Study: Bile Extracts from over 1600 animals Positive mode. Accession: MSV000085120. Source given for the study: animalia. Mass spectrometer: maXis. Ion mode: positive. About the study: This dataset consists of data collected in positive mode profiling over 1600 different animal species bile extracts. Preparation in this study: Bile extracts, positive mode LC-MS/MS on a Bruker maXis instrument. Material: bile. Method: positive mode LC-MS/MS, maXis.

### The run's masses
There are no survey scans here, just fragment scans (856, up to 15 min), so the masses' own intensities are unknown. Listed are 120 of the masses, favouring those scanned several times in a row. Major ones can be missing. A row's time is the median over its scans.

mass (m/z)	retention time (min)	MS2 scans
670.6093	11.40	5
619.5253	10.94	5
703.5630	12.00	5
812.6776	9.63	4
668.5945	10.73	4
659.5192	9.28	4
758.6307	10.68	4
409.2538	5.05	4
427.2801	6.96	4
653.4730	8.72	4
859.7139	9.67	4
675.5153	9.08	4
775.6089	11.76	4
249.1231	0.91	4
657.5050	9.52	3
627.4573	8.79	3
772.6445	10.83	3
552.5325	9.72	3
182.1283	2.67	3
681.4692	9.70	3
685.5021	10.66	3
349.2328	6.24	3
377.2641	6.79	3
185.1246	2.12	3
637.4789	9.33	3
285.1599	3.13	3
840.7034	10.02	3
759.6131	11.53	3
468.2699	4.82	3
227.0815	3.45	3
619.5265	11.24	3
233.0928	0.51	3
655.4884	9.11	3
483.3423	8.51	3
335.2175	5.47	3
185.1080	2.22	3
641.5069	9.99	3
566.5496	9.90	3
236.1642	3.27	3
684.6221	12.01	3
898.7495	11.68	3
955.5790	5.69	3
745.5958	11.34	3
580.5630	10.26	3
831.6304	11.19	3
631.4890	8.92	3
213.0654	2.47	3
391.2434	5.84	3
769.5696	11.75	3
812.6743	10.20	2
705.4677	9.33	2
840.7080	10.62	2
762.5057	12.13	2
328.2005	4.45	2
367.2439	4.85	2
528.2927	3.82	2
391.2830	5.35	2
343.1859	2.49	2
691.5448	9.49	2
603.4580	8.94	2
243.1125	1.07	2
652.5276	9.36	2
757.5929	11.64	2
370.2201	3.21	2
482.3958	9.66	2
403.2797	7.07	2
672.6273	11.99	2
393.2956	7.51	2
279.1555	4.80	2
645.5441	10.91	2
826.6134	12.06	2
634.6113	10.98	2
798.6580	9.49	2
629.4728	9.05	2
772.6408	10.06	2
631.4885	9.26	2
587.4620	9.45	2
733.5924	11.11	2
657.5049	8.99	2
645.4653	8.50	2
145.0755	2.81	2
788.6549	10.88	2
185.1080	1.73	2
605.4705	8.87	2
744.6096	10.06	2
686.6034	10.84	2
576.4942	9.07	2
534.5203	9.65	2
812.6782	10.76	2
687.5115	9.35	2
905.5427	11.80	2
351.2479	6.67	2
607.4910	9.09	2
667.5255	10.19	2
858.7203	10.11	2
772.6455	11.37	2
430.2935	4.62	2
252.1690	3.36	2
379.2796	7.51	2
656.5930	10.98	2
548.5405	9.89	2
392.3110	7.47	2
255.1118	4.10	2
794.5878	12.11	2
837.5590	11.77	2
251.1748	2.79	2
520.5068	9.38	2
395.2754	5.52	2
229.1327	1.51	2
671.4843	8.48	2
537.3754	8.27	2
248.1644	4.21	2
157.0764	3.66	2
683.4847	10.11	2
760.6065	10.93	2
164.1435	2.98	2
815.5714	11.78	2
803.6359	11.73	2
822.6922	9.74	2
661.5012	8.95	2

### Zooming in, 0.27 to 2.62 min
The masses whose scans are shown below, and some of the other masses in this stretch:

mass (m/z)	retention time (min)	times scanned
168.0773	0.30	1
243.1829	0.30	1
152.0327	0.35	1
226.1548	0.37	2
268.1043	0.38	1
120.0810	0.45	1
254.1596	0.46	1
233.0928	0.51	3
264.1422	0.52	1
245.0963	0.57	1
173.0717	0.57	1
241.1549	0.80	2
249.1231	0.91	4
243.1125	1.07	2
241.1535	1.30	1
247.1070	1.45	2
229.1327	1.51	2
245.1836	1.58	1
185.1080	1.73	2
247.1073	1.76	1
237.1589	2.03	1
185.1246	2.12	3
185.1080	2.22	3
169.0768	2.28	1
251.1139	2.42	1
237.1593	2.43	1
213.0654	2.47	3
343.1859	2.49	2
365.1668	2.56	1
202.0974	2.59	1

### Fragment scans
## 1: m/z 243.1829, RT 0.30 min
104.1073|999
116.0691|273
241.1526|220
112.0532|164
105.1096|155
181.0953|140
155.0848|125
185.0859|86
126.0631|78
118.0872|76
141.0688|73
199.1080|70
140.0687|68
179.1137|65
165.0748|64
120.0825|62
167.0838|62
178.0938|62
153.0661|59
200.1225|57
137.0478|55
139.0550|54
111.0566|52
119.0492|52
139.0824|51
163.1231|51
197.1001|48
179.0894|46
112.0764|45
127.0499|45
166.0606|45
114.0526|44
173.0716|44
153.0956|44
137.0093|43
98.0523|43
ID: Fragments with one fitting formula: 118.0872 C5H12NO2+, 116.0691 C5H10NO2+, 111.0566 C5H7N2O+, 104.1073 C5H14NO+.

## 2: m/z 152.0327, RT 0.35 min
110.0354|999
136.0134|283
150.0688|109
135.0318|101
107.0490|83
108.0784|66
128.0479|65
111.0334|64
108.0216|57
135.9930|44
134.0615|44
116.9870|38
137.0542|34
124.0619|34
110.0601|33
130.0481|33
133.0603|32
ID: Best ion formula, uncertain: C7H6NO3+. A better scan would help confirm this.
Candidates for C7H5NO3 [M+H]+, with the chance of each:
- 2-Nitrobenzaldehyde, O=Cc1ccccc1[N+](=O)[O-], p=0.11
- not listed, p=0.89

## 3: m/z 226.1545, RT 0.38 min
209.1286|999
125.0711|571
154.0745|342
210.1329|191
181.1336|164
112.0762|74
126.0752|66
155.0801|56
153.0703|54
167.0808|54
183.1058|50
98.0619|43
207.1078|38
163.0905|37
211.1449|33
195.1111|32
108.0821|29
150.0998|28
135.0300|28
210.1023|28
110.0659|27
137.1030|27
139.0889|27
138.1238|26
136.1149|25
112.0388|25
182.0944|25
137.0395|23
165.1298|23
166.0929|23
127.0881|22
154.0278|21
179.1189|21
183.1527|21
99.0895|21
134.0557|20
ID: Likely formula C11H19N3O2 ([M+H]+, ion C11H20N3O2+). Class: Carboxylic acids and derivatives.
Candidates for C11H19N3O2 [M+H]+, with the chance of each:
- NCCCCC1NC(=O)C2CCCN2C1=O, p=0.39
- not listed, p=0.61
Annotated peaks:
- 112.0762 C6H10NO+
- 125.0711 C6H9N2O+
- 167.0808 C8H11N2O2+ (C3H9N lost)
- 181.1336 C10H17N2O+ (CH3NO lost)
- 209.1286 C11H17N2O2+ (NH3 lost)

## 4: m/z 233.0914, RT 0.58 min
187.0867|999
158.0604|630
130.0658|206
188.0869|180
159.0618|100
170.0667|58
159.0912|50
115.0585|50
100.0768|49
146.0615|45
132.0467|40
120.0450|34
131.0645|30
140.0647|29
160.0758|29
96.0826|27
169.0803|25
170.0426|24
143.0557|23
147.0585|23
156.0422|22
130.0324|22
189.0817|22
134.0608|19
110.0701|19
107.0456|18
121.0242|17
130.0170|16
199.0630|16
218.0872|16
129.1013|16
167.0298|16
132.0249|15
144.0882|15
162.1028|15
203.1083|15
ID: Likely formula C12H12N2O3 ([M+H]+, ion C12H13N2O3+).
Candidates for C12H12N2O3 [M+H]+, with the chance of each:
- 2-oxospiro[1H-indole-3,4'-pyrrolidine]-2'-carboxylic acid, O=C(O)C1CC2(CN1)C(=O)Nc1ccccc12, p=0.46
- O=C(O)C1CCC2Nc3ccccc3C(=O)N21, p=0.23
- not listed, p=0.31
Annotated peaks:
- 130.0658 C9H8N+
- 146.0615 C9H8NO+ (C3H5NO2 lost)
- 158.0604 C10H8NO+ (C2H5NO2 lost)
- 159.0912 C10H11N2+ (C2H2O3 lost)
- 187.0867 C11H11N2O+ (CH2O2 lost)

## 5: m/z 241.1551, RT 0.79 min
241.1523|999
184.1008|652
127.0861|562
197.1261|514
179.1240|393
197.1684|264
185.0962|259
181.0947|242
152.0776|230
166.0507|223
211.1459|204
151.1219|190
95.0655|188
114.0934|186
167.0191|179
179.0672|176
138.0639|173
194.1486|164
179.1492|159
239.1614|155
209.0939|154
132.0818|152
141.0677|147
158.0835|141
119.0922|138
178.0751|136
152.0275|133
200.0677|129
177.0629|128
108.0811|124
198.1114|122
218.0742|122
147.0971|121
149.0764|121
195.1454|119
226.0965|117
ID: Losses from the precursor: CH2O to 211.1459. Fragments with one fitting formula: 108.0811 C7H10N+. Formula candidates: C12H21N2O3+ 0.09.

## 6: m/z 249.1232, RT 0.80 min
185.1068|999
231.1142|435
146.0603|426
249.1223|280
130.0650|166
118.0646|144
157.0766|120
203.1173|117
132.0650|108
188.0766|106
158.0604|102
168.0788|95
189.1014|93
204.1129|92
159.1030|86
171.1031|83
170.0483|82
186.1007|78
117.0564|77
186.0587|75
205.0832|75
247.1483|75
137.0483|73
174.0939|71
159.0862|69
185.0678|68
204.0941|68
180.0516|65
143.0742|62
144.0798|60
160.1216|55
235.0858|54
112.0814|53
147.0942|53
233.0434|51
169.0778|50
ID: Likely formula C13H16N2O3 ([M+H]+, ion C13H17N2O3+).
Annotated peaks:
- 118.0646 C8H8N+
- 130.0650 C9H8N+
- 132.0650 C5H10NO3+
- 144.0798 C10H10N+
- 146.0603 C9H8NO+
- 157.0766 C10H9N2+ (C3H8O3 lost)
- 158.0604 C10H8NO+ (C3H9NO2 lost)
- 168.0788 C12H10N+
- 185.1068 C12H13N2+ (CH2O2 + H2O lost)
- 189.1014 C11H13N2O+ (C2H4O2 lost)
- 203.1173 C12H15N2O+ (CH2O2 lost)
- 205.0832 C12H13O3+ (CH4N2 lost)
- 231.1142 C13H15N2O2+ (H2O lost)
- 249.1223 C13H17N2O3+ precursor

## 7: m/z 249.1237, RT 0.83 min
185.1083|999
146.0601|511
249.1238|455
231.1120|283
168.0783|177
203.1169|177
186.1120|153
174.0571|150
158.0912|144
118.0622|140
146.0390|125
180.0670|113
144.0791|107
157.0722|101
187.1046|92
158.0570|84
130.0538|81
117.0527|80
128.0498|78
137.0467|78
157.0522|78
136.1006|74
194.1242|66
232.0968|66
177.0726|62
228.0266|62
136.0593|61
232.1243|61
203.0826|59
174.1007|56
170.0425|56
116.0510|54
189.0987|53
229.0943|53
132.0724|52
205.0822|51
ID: Likely formula C13H16N2O3 ([M+H]+, ion C13H17N2O3+).
Annotated peaks:
- 116.0510 C8H6N+
- 117.0527 C5H9O3+
- 128.0498 C9H6N+
- 144.0791 C10H10N+
- 146.0601 C9H8NO+
- 185.1083 C12H13N2+ (CH2O2 + H2O lost)
- 203.0826 C11H11N2O2+ (C2H6O lost)
- 203.1169 C12H15N2O+ (CH2O2 lost)
- 231.1120 C13H15N2O2+ (H2O lost)
- 232.0968 C13H14NO3+ (NH3 lost)
- 249.1238 C13H17N2O3+ precursor

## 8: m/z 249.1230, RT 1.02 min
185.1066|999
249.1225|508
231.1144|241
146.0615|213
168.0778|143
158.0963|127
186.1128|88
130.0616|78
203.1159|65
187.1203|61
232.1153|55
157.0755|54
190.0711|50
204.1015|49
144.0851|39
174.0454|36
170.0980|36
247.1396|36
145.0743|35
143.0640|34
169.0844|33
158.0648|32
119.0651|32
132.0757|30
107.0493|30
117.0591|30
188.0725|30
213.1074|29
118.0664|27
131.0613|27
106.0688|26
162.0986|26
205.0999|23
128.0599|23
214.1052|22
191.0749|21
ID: Best ion formula, uncertain: C13H17N2O3+.
Annotated peaks:
- 146.0615 C9H8NO+
- 157.0755 C10H9N2+ (C3H8O3 lost)
- 158.0963 C11H12N+ (C2H5NO3 lost)
- 185.1066 C12H13N2+ (CH2O2 + H2O lost)
- 203.1159 C12H15N2O+ (CH2O2 lost)
- 204.1015 C12H14NO2+ (CH3NO lost)
- 231.1144 C13H15N2O2+ (H2O lost)
- 249.1225 C13H17N2O3+ precursor

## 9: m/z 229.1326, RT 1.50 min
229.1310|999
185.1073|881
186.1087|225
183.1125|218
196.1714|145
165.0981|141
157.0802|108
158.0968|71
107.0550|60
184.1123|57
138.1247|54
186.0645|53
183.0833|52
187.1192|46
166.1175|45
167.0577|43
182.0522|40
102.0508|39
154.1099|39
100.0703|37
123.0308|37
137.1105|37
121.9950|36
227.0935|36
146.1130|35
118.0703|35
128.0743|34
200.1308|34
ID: Formula candidates: C14H17N2O+ 0.10.

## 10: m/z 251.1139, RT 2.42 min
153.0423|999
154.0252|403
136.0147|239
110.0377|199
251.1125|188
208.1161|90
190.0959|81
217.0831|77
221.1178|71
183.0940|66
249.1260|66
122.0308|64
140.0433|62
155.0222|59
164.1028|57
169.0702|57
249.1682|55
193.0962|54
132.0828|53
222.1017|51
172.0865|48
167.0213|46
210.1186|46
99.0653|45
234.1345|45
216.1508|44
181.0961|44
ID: Likely formula C11H14N4O3 ([M+H]+, ion C11H15N4O3+).
Annotated peaks:
- 140.0433 C5H6N3O2+
- 154.0252 C5H4N3O3+ (C6H11N lost)
- 167.0213 C5H3N4O3+ (C6H12 lost)
- 169.0702 C6H9N4O2+ (C5H6O lost)
- 172.0865 C10H10N3+ (CH5NO3 lost)
- 181.0961 C9H13N2O2+ (C2H2N2O lost)
- 190.0959 C10H12N3O+ (CH3NO2 lost)
- 193.0962 C10H13N2O2+ (CH2N2O lost)
- 251.1125 C11H15N4O3+ precursor

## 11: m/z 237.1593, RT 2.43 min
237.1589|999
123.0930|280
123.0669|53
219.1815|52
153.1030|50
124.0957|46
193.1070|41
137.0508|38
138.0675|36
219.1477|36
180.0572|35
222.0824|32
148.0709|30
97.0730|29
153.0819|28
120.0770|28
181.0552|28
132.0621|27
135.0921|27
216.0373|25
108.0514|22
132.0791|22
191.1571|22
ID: Losses from the precursor: H2O to 219.1477. Formula candidates: C13H21N2O2+ 0.77. The first would be C13H20N2O2 as [M+H]+. Under C13H21N2O2+: peaks explained: 219.1477 C13H19N2O+, 153.1030 C8H13N2O+, 135.0921 C8H11N2+, 132.0791 C9H10N+, 123.0930 C7H11N2+.

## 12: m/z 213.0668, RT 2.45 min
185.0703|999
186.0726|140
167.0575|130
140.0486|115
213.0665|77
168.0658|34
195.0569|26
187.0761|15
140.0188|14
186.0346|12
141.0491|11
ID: Likely formula C12H8N2O2 ([M+H]+, ion C12H9N2O2+).
Candidates for C12H8N2O2 [M+H]+, with the chance of each:
- 9H-pyrido[3,4-b]indole-3-carboxylic acid, O=C(O)c1cc2c(cn1)[nH]c1ccccc12, p=0.24
- 1,6-Phenazinediol, O=c1cccc2[nH]c3c(O)cccc3nc1-2, p=0.05
- not listed, p=0.71
Annotated peaks:
- 140.0486 C10H6N+ (C2H3NO2 lost)
- 185.0703 C11H9N2O+ (CO lost)
- 213.0665 C12H9N2O2+ precursor

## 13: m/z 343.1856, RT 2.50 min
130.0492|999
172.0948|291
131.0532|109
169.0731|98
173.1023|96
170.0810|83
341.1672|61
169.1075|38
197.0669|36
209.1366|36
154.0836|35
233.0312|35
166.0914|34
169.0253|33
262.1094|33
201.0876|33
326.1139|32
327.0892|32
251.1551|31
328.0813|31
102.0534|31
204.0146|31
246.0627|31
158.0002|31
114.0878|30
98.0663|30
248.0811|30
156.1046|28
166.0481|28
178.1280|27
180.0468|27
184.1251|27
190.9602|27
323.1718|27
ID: Best ion formula, uncertain: C16H27N2O6+. Another ion of the same compound would help confirm this.
Annotated peaks:
- 130.0492 C5H8NO3+
- 170.0810 C8H12NO3+
- 172.0948 C8H14NO3+

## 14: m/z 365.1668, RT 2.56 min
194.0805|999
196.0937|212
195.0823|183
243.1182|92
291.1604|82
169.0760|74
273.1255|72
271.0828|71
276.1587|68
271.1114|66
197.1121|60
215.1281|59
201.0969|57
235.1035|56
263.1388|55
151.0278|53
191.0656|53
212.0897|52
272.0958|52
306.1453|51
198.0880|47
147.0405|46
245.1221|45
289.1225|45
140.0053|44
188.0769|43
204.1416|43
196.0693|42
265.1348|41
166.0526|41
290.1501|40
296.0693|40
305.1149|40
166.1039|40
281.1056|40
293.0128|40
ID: Best ion formula, uncertain: C16H26N2NaO6+. Another ion of the same compound would help confirm this.
Annotated peaks:
- 169.0760 C11H9N2+
- 196.0937 C8H15NNaO3+
- 198.0880 C11H13NNaO+
- 215.1281 C11H19O4+
- 235.1035 C10H16N2NaO3+
- 243.1182 C10H20NaO5+
- 271.1114 C11H20NaO6+ (C5H6N2 lost)
- 273.1255 C15H17N2O3+

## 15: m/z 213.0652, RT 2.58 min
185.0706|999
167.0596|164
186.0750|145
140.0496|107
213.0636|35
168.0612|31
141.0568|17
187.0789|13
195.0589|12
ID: Likely formula C12H8N2O2 ([M+H]+, ion C12H9N2O2+).
Candidates for C12H8N2O2 [M+H]+, with the chance of each:
- 9H-pyrido[3,4-b]indole-3-carboxylic acid, O=C(O)c1cc2c(cn1)[nH]c1ccccc12, p=0.24
- 1,6-Phenazinediol, O=c1cccc2[nH]c3c(O)cccc3nc1-2, p=0.05
- not listed, p=0.71
Annotated peaks:
- 140.0496 C10H6N+ (C2H3NO2 lost)
- 167.0596 C11H7N2+ (CH2O2 lost)
- 185.0706 C11H9N2O+ (CO lost)
- 213.0636 C12H9N2O2+ precursor

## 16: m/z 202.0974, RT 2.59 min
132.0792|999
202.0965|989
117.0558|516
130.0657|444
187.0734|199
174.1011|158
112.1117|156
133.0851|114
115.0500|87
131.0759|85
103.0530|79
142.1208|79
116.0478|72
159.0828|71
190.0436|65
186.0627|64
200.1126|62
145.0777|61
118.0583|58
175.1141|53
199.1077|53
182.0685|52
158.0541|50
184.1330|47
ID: Ion formula C11H12N3O+; adduct and structure open.
Annotated peaks:
- 103.0530 C8H7+ (C3H5N3O lost)
- 116.0478 C8H6N+ (C3H6N2O lost)
- 130.0657 C9H8N+ (C2H4N2O lost)
- 132.0792 C9H10N+ (C2H2N2O lost)
- 174.1011 C10H12N3+ (CO lost)
- 202.0965 C11H12N3O+ precursor

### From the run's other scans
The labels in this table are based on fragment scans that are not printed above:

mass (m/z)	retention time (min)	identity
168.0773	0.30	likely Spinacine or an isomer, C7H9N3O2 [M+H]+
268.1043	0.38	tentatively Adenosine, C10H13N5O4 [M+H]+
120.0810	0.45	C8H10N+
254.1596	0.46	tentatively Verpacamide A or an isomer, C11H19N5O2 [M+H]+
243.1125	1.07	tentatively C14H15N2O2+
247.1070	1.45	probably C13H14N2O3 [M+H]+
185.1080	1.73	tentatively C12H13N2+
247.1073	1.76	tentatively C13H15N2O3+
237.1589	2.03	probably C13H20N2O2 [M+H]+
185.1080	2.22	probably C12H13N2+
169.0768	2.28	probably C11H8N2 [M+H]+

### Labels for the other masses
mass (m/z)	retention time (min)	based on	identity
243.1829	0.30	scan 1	unknown
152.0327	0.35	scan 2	tentatively C7H6NO3+
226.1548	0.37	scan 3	probably C11H19N3O2 [M+H]+
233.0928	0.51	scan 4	probably C12H12N2O3 [M+H]+
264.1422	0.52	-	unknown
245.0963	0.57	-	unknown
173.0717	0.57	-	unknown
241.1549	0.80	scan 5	unknown
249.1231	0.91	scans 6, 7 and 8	probably C13H16N2O3 [M+H]+
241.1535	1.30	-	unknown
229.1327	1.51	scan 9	unknown
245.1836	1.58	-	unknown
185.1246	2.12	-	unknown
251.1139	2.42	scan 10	probably C11H14N4O3 [M+H]+
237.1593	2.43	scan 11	unknown
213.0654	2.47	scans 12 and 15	probably C12H8N2O2 [M+H]+
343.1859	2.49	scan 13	tentatively C16H27N2O6+
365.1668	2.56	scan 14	tentatively C16H26N2NaO6+
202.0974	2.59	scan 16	C11H12N3O+